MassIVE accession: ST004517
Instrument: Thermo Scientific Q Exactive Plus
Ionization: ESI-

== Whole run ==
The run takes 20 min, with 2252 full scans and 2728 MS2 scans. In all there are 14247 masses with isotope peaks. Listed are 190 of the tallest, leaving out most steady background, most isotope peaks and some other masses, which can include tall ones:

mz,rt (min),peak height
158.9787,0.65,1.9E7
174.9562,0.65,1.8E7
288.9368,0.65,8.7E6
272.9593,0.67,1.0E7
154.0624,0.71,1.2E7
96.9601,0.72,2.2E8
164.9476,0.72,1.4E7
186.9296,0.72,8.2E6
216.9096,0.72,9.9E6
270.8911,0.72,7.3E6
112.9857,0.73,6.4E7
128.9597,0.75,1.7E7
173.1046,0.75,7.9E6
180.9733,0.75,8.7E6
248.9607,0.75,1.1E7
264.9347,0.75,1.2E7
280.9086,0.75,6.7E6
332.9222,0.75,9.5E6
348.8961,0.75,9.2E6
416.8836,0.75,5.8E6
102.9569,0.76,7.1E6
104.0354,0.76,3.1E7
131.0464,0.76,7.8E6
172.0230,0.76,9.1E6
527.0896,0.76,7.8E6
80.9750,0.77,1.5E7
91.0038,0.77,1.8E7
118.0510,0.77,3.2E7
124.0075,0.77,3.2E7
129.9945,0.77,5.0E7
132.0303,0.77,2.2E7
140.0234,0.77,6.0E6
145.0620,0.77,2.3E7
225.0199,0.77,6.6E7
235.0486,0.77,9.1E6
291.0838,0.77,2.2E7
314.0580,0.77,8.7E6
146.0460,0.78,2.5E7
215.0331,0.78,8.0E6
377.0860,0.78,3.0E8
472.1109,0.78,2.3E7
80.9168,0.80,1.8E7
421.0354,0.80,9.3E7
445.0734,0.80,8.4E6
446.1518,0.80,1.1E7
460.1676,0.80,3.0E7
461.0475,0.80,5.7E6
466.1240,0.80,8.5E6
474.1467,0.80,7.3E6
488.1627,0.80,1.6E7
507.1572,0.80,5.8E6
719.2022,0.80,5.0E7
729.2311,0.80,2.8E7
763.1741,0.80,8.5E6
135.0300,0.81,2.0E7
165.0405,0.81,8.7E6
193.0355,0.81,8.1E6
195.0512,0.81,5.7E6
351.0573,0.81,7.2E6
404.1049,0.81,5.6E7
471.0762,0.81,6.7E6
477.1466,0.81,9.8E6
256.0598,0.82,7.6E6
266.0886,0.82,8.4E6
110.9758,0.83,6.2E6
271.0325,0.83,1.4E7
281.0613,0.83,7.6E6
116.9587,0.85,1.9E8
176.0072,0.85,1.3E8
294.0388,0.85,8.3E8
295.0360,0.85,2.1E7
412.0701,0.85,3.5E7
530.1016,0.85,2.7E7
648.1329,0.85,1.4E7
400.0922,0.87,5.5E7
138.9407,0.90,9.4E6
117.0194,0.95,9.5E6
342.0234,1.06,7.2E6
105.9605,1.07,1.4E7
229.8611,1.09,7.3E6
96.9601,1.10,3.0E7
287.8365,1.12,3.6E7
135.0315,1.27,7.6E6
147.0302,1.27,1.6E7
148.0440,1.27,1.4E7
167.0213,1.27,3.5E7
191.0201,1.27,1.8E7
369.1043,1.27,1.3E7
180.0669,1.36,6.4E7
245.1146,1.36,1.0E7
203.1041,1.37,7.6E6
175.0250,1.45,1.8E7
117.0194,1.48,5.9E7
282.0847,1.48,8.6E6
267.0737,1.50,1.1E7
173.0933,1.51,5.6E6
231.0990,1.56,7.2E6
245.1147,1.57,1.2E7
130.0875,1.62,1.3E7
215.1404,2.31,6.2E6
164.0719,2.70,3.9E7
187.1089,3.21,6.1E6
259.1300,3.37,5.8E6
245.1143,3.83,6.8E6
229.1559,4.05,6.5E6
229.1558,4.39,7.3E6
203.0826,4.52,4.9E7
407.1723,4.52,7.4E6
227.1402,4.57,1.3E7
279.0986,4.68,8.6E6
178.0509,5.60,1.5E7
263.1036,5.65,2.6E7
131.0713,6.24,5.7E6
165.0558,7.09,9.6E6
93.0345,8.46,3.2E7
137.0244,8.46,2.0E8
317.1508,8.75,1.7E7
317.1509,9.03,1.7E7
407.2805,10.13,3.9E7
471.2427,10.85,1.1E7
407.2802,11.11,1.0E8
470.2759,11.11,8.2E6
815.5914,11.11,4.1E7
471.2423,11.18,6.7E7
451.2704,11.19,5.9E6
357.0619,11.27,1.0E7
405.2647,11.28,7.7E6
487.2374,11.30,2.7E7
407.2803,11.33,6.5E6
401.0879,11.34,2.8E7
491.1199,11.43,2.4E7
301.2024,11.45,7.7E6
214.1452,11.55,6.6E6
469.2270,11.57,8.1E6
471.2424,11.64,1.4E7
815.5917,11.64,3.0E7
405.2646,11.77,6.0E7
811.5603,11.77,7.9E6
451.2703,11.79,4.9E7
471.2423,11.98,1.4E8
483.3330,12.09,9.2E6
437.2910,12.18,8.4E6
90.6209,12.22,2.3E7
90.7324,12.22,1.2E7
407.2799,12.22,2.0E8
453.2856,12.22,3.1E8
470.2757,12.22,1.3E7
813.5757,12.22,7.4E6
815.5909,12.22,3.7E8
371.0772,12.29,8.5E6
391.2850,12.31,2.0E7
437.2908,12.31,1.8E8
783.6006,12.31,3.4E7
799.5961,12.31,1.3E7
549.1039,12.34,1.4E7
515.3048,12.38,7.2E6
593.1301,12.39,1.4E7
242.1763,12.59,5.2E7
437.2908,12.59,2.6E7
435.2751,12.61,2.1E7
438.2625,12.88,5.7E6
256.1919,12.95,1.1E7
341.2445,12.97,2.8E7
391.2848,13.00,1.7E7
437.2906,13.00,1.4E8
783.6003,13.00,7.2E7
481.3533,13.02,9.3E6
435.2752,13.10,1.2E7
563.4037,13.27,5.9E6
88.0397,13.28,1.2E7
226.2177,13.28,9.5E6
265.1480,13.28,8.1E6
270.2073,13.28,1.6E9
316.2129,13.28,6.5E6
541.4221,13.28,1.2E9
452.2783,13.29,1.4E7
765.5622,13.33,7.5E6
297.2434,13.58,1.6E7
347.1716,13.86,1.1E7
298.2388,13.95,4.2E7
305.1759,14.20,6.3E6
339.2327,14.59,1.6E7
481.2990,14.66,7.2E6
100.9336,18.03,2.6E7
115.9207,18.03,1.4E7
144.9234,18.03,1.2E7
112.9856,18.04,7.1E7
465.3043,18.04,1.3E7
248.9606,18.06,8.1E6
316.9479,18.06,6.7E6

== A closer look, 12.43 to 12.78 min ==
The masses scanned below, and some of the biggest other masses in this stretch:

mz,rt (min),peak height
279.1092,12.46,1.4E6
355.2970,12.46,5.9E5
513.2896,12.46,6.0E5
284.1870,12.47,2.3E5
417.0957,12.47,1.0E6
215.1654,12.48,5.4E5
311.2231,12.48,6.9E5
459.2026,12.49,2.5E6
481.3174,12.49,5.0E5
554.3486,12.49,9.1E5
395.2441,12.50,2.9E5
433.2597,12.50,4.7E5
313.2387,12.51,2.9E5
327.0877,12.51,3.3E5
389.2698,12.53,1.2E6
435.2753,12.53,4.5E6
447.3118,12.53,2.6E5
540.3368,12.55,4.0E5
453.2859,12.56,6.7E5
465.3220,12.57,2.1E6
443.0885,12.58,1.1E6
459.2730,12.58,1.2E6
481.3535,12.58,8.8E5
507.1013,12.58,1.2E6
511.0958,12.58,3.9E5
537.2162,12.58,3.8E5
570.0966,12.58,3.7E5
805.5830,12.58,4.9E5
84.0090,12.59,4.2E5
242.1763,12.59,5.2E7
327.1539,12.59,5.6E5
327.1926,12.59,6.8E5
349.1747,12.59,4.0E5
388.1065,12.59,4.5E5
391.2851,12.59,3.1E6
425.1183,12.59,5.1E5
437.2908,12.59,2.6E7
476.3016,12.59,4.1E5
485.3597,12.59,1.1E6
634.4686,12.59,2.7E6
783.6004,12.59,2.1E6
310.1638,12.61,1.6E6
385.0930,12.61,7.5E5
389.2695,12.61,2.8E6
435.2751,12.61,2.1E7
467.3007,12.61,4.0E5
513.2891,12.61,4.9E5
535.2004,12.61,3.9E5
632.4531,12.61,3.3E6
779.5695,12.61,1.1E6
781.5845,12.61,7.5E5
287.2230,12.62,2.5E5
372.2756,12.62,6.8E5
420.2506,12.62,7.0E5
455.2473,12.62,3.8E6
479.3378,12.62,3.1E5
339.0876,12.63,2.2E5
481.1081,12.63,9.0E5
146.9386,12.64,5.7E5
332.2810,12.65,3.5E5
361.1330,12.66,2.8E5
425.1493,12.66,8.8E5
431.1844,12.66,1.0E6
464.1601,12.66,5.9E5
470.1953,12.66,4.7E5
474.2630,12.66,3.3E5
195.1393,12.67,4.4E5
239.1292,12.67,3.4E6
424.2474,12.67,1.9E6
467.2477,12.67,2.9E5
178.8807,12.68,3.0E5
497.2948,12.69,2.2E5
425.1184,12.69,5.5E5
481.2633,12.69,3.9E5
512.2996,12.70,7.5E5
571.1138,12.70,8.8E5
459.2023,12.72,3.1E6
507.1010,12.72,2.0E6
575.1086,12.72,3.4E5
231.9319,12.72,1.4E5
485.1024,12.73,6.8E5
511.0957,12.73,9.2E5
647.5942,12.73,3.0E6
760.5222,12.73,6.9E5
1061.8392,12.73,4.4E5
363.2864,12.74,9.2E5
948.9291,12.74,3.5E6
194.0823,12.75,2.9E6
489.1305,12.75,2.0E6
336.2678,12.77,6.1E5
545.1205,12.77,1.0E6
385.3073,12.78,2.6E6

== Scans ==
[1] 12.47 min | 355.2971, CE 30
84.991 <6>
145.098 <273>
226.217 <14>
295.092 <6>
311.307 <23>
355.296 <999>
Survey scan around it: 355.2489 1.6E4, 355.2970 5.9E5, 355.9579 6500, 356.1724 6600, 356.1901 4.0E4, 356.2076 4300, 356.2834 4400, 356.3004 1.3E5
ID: C20H39N2O3-; most likely C20H40N2O3 as [M-H]-. No structure assigned.
Ranked candidates for C20H40N2O3 [M-H]-: N6-myristoyl lysine, CCCCCCCCCCCCCC(=O)NCCCCC(N)C(=O)O (0.16) | Lys-C14:0, CCCCCCCCCCCCCC(=O)NC(CCCCN)C(=O)O (0.09) | something else (0.75)
Peak formulas, by exact mass: 355.296 precursor | 311.307 C19H39N2O- loss of CO2 | 226.217 C14H28NO- | 145.098 C6H13N2O2-

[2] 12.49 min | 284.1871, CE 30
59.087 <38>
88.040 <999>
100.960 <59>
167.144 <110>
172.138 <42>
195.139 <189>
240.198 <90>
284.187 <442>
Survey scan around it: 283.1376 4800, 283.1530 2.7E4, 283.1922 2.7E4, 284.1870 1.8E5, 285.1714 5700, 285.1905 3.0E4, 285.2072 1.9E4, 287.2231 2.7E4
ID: C15H26NO4-; most likely C15H27NO4 as [M-H]-. No structure assigned.
Peak formulas, by exact mass: 284.187 precursor | 195.139 C12H19O2- loss of C3H7NO2 | 167.144 C11H19O- | 88.040 C3H6NO2-

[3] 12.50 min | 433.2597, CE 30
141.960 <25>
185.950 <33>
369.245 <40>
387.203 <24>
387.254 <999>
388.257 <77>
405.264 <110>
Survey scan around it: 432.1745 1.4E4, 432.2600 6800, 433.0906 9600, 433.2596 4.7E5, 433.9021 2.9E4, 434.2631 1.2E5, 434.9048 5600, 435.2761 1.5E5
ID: Ion formula C25H37O6-; adduct and structure open.
Peak formulas, by exact mass: 405.264 C24H37O5- loss of CO | 387.254 C24H35O4- loss of CH2O2 | 369.245 C24H33O3- loss of CH2O2 + H2O

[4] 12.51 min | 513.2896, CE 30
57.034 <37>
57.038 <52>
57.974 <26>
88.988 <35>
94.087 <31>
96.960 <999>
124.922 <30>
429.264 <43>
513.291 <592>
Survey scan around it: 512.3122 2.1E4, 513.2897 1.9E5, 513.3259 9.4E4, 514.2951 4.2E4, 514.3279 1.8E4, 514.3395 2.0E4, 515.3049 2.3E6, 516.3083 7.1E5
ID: C27H45O7S-; most likely C27H46O7S as [M-H]-. No structure assigned.
Ranked candidates for C27H46O7S [M-H]-: eurysterol A sulfonic acid, CC(C)CCCC(C)C1CCC2C1(C)CCC1C23CC(O)C2(O)CC(OS(=O)(=O)O)CCC12CO3 (0.09) | CC(C)CCCC(C)C1CCC2C3=CC(OS(=O)(=O)O)C4(O)CC(O)CCC4(C)C3(O)CCC21C (0.09) | CC(C)CC(O)CC(C)C1CCC2C3CC4OC45C(O)C(OS(=O)(=O)O)CCC5(C)C3CCC12C (0.05) | CC(CC=CC(C)C1CCC2C1(C)CCC1C3(C)CCC(O)CC3CC(O)C12O)COS(=O)(=O)O (0.04) | something else (0.73)
Peak formulas, by exact mass: 513.291 precursor | 429.264 C26H37O5- | 96.960 HO4S-

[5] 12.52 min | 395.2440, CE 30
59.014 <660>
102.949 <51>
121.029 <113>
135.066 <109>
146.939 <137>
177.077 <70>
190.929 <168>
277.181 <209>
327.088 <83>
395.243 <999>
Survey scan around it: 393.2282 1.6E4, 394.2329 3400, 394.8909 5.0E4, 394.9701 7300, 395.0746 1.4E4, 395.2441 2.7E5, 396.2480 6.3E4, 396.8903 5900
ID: Ion formula C22H35O6-; adduct and structure open.
Ranked candidates for C22H36O6 [M-H]-: CC(C)(C)c1cc(CCC(=O)OCC(CO)(CO)CO)cc(C(C)(C)C)c1O (0.39) | something else (0.61)
Peak formulas, by exact mass: 395.243 precursor | 277.181 C17H25O3- | 177.077 C7H13O5- | 135.066 C5H11O4- | 121.029 C7H5O2- | 59.014 C2H3O2-

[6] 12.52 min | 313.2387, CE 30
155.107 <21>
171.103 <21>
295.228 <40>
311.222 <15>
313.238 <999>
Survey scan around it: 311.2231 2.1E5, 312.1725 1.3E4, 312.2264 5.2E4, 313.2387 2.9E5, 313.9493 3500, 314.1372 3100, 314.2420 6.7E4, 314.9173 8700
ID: Tentatively 8-[3-(2-hydroxyoctyl)oxiran-2-yl]octanoic acid, CCCCCCC(O)CC1OC1CCCCCCCC(=O)O or a related isomer (C18H34O4, [M-H]-).
Ranked candidates for C18H34O4 [M-H]-: 8-[3-(2-hydroxyoctyl)oxiran-2-yl]octanoic acid, CCCCCCC(O)CC1OC1CCCCCCCC(=O)O (0.26) | 18-hydroxy-(9,10)-epoxy-octadecanoate, O=C(O)CCCCCCCC1OC1CCCCCCCCO (0.09) | 8-hydroxy-8-(3-octyloxiran-2-yl)octanoic acid, CCCCCCCCC1OC1C(O)CCCCCCC(=O)O (0.04) | 8-[3-(6-hydroxyoctyl)oxiran-2-yl]octanoic acid, CCC(O)CCCCCC1OC1CCCCCCCC(=O)O (0.04) | something else (0.57)
Peak formulas, by exact mass: 313.238 precursor | 295.228 C18H31O3- loss of H2O | 171.103 C9H15O3- | 155.107 C9H15O2-

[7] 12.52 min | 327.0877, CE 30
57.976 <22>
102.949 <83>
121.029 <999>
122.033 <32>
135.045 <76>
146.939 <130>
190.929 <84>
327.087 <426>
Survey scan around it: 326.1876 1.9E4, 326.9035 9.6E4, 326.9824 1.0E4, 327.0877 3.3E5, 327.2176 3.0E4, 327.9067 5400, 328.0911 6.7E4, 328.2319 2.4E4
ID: Ion formula C18H15O6-; adduct and structure open.
Ranked candidates for C18H16O6 [M-H]-: 4-[[3-(4-formylphenoxy)-1,4-dioxan-2-yl]oxy]benzaldehyde, O=Cc1ccc(OC2OCCOC2Oc2ccc(C=O)cc2)cc1 (0.07) | COC(=O)c1ccc(COC(=O)c2ccc(C(=O)OC)cc2)cc1 (0.05) | (5-benzoyloxy-1,4-dioxan-2-yl) benzoate, O=C(OC1COC(OC(=O)c2ccccc2)CO1)c1ccccc1 (0.04) | [(3R,4R,5R)-4-benzoyloxy-5-hydroxyoxolan-3-yl] benzoate, O=C(OC1COC(O)C1OC(=O)c1ccccc1)c1ccccc1 (0.04) | something else (0.80)
Peak formulas, by exact mass: 327.087 precursor | 135.045 C8H7O2- | 121.029 C7H5O2-

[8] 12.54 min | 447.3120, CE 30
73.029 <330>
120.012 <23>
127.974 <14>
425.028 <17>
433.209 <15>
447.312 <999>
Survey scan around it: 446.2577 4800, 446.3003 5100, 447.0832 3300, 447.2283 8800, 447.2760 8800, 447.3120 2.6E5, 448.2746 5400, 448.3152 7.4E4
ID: Ion formula probably C27H43O5-.
Peak formulas, by exact mass: 447.312 precursor | 73.029 C3H5O2-

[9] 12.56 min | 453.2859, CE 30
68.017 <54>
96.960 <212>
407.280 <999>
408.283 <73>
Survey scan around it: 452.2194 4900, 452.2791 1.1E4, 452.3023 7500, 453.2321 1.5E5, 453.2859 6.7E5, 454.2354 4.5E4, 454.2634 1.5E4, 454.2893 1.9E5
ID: Ion formula C25H41O7-; adduct and structure open.
Peak formulas, by exact mass: 407.280 C24H39O5- loss of CH2O2

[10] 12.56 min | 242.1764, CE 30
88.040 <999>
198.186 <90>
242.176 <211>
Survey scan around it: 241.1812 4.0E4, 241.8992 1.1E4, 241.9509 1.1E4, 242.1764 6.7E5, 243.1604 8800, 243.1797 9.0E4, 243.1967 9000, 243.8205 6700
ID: Tentatively Ala-C10:0, CCCCCCCCCC(=O)NC(C)C(=O)O or a related isomer (C13H25NO3, [M-H]-). Likely class: Carboxylic acids and derivatives.
Peak formulas, by exact mass: 242.176 precursor | 198.186 C12H24NO- loss of CO2 | 88.040 C3H6NO2-

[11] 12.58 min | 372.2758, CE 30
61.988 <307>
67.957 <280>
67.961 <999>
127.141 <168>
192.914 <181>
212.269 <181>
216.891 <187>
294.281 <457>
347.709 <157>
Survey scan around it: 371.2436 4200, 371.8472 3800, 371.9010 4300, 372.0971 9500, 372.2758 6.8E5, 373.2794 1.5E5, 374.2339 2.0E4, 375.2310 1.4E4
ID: Ion formula probably C20H38NO5-. Much of the strong signal is not assigned to this ion.

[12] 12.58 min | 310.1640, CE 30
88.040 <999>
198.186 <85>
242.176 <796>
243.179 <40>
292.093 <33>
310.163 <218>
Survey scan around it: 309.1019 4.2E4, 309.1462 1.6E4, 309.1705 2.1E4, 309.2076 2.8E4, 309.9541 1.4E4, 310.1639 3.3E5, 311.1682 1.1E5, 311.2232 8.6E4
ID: Appears at about the same time as scan 10, and together they fit one molecule, C13H25NO3, as [M-H]- there and [M-H+HCOONa]- here. That would make the ion C14H25NNaO5-.
Peak formulas, by exact mass: 310.163 precursor | 242.176 C13H24NO3- loss of CHNaO2 | 198.186 C12H24NO- | 88.040 C3H6NO2-

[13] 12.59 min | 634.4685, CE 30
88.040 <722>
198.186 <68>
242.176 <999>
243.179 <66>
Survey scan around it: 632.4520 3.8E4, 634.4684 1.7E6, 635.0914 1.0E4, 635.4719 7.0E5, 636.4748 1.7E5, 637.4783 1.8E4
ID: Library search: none. Tentative formulas, best first: C37H64NO7-, score 0.58. Top candidate: [M-H]- of C37H65NO7. Assuming C37H64NO7-: fragment formulas: 242.176 C13H24NO3-, 198.186 C12H24NO-, 88.040 C3H6NO2-.

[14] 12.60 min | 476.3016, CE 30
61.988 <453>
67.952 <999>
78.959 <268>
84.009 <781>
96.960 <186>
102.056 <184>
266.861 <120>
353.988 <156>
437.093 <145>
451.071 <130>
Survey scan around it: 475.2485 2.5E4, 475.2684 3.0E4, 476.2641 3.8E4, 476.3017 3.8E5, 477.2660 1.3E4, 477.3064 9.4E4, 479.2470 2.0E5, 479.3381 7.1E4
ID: Ion formula probably C27H42NO6-. Another ion of the same compound would help confirm this.

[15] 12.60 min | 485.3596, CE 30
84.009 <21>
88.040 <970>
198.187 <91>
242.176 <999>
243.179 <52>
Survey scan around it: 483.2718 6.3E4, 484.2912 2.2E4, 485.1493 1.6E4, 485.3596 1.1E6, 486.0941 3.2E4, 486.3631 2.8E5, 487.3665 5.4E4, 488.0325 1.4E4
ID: Elutes with scan 10, and together they fit one molecule, C13H25NO3, as [M-H]- there and [2M-H]- here. The ion is then C26H49N2O6-.
Peak formulas, by exact mass: 242.176 C13H24NO3- | 198.187 C12H24NO- | 88.040 C3H6NO2-

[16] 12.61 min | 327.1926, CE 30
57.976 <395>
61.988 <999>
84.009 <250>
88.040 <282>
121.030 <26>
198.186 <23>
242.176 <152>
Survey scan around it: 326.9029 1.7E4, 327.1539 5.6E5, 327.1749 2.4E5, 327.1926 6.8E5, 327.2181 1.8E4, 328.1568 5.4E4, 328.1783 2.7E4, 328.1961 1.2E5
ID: Ion formula probably C16H27N2O5-. The spectrum may be mixed.
Peak formulas, by exact mass: 242.176 C13H24NO3- loss of C3H3NO2 | 88.040 C3H6NO2- | 84.009 C3H2NO2-

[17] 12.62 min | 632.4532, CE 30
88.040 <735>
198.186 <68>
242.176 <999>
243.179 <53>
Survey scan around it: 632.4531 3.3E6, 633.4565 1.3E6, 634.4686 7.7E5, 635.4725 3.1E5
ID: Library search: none. Tentative formulas, best first: C37H62NO7-, score 0.87. Top candidate: [M-H]- of C37H63NO7. Assuming C37H62NO7-: assigned ions: 242.176 C13H24NO3-, 198.186 C12H24NO-, 88.040 C3H6NO2-.

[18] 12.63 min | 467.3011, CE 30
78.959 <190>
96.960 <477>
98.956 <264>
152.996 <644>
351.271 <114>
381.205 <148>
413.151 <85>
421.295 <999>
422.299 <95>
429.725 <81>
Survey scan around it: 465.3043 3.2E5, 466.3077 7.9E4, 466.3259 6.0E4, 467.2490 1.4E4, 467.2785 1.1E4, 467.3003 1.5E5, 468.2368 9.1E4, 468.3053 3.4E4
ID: Ion formula probably C26H43O7-. A better scan would help confirm this.

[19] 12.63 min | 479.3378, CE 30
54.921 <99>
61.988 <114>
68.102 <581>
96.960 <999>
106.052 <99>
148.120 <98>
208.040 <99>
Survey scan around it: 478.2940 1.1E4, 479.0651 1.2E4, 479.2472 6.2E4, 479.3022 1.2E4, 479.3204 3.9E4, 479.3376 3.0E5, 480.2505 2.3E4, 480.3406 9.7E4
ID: Ion formula probably C28H47O6-. A better scan would help confirm this.

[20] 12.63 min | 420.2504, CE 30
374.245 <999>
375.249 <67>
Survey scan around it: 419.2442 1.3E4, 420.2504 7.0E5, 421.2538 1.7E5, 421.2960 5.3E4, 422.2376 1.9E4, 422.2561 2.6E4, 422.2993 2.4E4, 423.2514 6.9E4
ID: Ion formula probably C22H34N3O5-.
Peak formulas, by exact mass: 374.245 C21H32N3O3- loss of CH2O2

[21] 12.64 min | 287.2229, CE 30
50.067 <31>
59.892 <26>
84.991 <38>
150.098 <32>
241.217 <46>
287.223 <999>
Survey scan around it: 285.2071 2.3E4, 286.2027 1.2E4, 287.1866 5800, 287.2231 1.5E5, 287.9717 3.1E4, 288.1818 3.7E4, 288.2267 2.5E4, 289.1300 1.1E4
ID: Ion formula C16H31O4-; adduct and structure open.

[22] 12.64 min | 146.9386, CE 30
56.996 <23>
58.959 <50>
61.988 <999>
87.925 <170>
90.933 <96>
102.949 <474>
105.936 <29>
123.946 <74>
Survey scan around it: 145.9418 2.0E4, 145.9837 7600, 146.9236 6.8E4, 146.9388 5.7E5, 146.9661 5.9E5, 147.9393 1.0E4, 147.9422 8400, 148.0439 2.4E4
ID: Likely inorganic or metal-containing ion. A better scan would help confirm this. The spectrum may be mixed.

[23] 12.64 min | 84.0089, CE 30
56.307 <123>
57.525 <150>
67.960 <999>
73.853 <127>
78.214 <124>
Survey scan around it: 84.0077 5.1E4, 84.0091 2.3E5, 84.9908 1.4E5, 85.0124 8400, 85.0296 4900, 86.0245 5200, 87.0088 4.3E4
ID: Ion formula C3H2NO2-; adduct and structure open. A better scan would help confirm this. Much of the strong signal is not assigned to this ion.

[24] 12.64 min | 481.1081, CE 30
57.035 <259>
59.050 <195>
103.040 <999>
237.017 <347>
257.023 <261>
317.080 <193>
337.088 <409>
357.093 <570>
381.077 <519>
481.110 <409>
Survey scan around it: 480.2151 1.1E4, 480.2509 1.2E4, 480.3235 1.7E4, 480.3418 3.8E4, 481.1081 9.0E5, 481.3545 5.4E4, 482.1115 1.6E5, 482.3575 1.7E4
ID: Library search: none. Tentative formulas, best first: C27H20F3O3S-, score 0.25.

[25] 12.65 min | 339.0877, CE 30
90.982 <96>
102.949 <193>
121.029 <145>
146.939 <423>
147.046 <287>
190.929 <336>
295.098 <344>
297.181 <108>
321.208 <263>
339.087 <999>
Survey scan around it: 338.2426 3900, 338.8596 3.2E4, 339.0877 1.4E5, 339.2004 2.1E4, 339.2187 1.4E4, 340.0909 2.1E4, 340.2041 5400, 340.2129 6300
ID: Ion formula probably C19H15O6-.

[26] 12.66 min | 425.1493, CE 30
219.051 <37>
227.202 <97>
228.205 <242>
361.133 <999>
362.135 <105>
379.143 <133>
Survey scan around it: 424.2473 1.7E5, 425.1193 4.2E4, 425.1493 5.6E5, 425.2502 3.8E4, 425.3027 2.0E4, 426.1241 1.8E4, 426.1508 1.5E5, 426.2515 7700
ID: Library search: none. Tentative formulas, best first: C17H29O10S-, score 0.15. Mass differences fit CH2O2 to 379.143, CH2O2 + H2O to 361.133.

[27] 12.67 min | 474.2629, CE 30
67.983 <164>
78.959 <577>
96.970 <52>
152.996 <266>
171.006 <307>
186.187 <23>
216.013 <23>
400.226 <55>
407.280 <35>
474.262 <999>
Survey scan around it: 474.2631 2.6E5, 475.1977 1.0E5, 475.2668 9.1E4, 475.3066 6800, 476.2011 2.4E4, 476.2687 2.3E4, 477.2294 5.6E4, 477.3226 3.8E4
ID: Tentatively GP-NAE 18:3, CCC=CCC=CCC=CCCCCCCCC(=O)NCCOP(=O)(O)OCC(O)CO or a related isomer (C23H42NO7P, [M-H]-). A better scan would help confirm this.
Peak formulas, by exact mass: 474.262 precursor | 400.226 C20H35NO5P- loss of C3H6O2 | 171.006 C3H8O6P- | 152.996 C3H6O5P- | 96.970 H2O4P- | 78.959 O3P-

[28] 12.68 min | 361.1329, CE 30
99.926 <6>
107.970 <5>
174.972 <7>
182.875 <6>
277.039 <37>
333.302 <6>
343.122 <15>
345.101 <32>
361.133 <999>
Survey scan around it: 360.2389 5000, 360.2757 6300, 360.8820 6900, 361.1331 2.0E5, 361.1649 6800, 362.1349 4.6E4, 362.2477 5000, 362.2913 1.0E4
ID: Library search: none. Tentative formulas, best first: C18H22N2O4P-, score 0.45; C16H25O7S-, score 0.44. Mass differences fit H2O to 343.122.

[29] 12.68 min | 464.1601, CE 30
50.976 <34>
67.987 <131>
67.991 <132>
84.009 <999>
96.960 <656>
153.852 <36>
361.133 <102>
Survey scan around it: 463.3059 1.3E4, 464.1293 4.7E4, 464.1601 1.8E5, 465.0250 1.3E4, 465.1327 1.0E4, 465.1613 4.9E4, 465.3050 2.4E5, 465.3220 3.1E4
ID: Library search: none. Tentative formulas, best first: C19H30NO10S-, score 0.90. Top candidate: [M-H]- of C19H31NO10S. Assuming C19H30NO10S-: assigned ions: 361.133 C16H25O7S-, 96.960 HO4S-, 84.009 C3H2NO2-.

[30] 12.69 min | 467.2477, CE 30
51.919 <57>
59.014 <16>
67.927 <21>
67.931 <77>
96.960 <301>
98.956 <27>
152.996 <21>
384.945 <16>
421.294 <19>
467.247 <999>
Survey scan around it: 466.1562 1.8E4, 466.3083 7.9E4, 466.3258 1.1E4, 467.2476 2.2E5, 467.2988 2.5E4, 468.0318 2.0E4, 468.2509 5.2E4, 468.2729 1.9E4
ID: C25H39O6S-; most likely C25H40O6S as [M-H]-. No structure assigned.
Ranked candidates for C25H40O6S [M-H]-: halisulfate 9, CC1CCC2C(=CCCC2(C)C)C1(C)CCC(CCCC1=CC(=O)OC1)COS(=O)(=O)O (0.43) | CC1CCC2C(=CCCC2(C)C)C1(C)CCC(CCCC1=CCOC1=O)COS(=O)(=O)O (0.06) | something else (0.51)
Peak formulas, by exact mass: 467.247 precursor | 96.960 HO4S- | 59.014 C2H3O2-

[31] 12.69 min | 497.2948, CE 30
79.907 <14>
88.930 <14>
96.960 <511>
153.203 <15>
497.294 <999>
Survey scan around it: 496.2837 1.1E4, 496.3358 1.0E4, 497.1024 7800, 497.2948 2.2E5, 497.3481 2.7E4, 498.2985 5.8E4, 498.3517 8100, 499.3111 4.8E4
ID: Ion formula probably C27H45O6S-.
Ranked candidates for C27H46O6S [M-H]-: CC(C)CCCC(CO)C1CCC2C3CC=C4C(O)C(OS(=O)(=O)O)CCC4(C)C3CCC12C (0.08) | CC(C)C(CCC(C)C1CCC2C3C(O)CC4CC(=O)CCC4(C)C3CCC12C)OS(=O)(=O)O (in silico) (0.07) | CC(C)CCCC(COS(=O)(=O)O)C1CCC2C3CC=C4C(O)C(O)CCC4(C)C3CCC12C (0.05) | CC(COS(=O)(=O)O)C(=O)CCC(C)C1CCC2C3C(O)CC4CCCCC4(C)C3CCC12C (0.03) | something else (0.77)
Peak formulas, by exact mass: 497.294 precursor | 96.960 HO4S-

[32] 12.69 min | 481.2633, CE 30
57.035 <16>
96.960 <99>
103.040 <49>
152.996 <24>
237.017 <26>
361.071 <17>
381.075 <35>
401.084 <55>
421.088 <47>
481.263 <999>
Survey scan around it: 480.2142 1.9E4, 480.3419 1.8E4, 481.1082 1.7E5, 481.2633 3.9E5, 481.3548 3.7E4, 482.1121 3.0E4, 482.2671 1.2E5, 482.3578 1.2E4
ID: Ion formula probably C26H41O6S-. A better scan would help confirm this.

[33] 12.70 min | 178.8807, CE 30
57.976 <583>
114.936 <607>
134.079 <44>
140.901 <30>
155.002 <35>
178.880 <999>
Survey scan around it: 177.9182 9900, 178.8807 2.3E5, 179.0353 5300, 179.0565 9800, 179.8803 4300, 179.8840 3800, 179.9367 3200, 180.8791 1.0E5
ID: Likely inorganic or metal-containing ion.

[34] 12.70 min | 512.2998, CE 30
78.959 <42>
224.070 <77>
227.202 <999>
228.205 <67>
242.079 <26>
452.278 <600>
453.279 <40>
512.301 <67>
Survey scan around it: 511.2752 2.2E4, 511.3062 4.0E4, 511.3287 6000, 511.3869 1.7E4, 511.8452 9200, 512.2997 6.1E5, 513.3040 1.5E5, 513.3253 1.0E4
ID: [M+HCOO]- of LPC 14:0, C22H46NO7P (rule-based lipid annotation). The spectrum gives chain length, not branching or attachment site.
Peak formulas, by exact mass: 512.301 precursor | 452.278 C21H43NO7P- loss of C2H4O2 | 227.202 C14H27O2- | 224.070 C7H15NO5P- | 78.959 O3P-

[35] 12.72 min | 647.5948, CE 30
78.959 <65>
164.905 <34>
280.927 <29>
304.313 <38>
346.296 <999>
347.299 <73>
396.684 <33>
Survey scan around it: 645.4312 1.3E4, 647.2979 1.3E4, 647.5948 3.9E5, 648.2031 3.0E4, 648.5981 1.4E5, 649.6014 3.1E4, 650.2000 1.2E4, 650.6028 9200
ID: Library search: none. Tentative formulas, best first: C37H79N2O6-, score 0.13.

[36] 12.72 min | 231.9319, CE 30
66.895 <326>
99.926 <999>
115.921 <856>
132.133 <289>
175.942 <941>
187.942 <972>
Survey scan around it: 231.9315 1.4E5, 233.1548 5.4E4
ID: Likely inorganic or metal-containing ion.

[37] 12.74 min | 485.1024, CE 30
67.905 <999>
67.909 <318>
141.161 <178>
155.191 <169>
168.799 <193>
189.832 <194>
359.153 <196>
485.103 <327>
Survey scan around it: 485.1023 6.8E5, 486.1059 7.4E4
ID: Likely inorganic or metal-containing ion.

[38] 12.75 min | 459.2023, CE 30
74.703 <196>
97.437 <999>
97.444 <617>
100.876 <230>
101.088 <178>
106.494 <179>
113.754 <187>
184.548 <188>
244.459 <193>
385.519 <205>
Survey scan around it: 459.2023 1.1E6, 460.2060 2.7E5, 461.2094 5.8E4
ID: Ion formula probably C25H31O8-. A better scan would help confirm this. Much of the strong signal is not assigned to this ion.

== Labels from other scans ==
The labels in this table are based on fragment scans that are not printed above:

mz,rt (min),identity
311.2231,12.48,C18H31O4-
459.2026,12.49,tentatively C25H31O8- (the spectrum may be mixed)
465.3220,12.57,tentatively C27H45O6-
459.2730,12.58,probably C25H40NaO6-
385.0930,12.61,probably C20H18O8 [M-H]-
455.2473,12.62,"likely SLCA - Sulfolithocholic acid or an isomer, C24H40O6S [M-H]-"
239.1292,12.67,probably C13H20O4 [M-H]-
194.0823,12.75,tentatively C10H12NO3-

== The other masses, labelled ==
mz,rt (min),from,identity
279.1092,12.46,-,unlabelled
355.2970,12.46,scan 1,probably C20H40N2O3 [M-H]-
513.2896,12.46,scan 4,probably C27H46O7S [M-H]-
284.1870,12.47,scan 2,probably C15H27NO4 [M-H]-
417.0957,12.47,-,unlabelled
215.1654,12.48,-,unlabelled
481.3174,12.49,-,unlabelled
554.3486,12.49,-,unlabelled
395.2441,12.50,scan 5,C22H35O6-
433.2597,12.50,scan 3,C25H37O6-
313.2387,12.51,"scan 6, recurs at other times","tentatively 8-[3-(2-hydroxyoctyl)oxiran-2-yl]octanoic acid or an isomer, C18H34O4 [M-H]- (perhaps background, or a peak's tail)"
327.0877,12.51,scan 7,C18H15O6-
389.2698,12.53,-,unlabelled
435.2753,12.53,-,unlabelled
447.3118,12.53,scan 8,tentatively C27H43O5-
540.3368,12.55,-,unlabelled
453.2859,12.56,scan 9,C25H41O7-
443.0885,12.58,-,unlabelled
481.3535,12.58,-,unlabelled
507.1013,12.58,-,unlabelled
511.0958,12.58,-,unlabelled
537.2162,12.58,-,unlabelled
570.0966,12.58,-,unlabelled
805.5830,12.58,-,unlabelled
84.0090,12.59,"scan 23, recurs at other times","probably C3H2NO2- (the spectrum may be mixed) (perhaps background, or a peak's tail)"
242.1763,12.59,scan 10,"tentatively Ala-C10:0 or an isomer, C13H25NO3 [M-H]-"
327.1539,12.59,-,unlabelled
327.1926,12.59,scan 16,tentatively C16H27N2O5- (the spectrum may be mixed)
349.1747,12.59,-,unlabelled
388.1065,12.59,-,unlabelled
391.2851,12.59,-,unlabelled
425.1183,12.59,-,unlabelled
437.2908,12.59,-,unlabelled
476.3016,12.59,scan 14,tentatively C27H42NO6-
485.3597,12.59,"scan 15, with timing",probably [2M-H]- of the molecule that gives 242.1763 (tentatively Ala-C10:0 or an isomer)
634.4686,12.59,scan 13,unlabelled
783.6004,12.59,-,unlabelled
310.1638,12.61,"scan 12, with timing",probably [M-H+HCOONa]- of the molecule that gives 242.1763 (tentatively Ala-C10:0 or an isomer)
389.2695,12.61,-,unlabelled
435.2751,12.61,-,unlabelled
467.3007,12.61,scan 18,tentatively C26H43O7-
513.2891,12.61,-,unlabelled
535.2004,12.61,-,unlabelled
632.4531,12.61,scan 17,unlabelled
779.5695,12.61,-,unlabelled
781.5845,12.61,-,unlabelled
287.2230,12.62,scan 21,probably C16H31O4-
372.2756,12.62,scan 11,tentatively C20H38NO5- (the spectrum may be mixed)
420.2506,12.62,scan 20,tentatively C22H34N3O5-
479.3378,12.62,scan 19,tentatively C28H47O6-
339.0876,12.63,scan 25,tentatively C19H15O6-
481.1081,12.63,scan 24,unlabelled
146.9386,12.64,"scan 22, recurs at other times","probably an inorganic or metal-containing ion (perhaps background, or a peak's tail)"
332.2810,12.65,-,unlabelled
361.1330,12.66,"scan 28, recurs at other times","unlabelled (perhaps background, or a peak's tail)"
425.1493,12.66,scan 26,unlabelled
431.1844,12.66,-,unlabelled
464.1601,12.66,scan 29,unlabelled
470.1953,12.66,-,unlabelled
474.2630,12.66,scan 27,"tentatively GP-NAE 18:3 or an isomer, C23H42NO7P [M-H]-"
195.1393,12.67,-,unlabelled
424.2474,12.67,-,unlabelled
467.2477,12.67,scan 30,probably C25H40O6S [M-H]-
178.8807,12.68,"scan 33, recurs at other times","probably an inorganic or metal-containing ion (perhaps background, or a peak's tail)"
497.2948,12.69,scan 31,tentatively C27H45O6S-
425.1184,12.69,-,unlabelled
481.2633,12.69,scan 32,tentatively C26H41O6S-
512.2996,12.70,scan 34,"LPC 14:0, C22H46NO7P [M+HCOO]-"
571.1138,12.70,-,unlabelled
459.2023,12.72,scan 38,tentatively C25H31O8- (the spectrum may be mixed)
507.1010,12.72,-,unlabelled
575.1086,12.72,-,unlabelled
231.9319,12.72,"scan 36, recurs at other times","probably an inorganic or metal-containing ion (perhaps background, or a peak's tail)"
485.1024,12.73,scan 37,probably an inorganic or metal-containing ion
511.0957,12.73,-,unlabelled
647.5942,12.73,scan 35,unlabelled
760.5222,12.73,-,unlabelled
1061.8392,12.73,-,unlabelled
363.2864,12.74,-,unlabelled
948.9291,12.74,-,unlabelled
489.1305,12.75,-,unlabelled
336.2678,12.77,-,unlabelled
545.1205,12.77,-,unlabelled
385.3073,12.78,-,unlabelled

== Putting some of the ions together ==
- At 12.59 min, 3 masses probably come from one molecule, tentatively Ala-C10:0 or an isomer (C13H25NO3): 242.1763 [M-H]-, 310.1638 [M-H+HCOONa]- and 485.3597 [2M-H]-.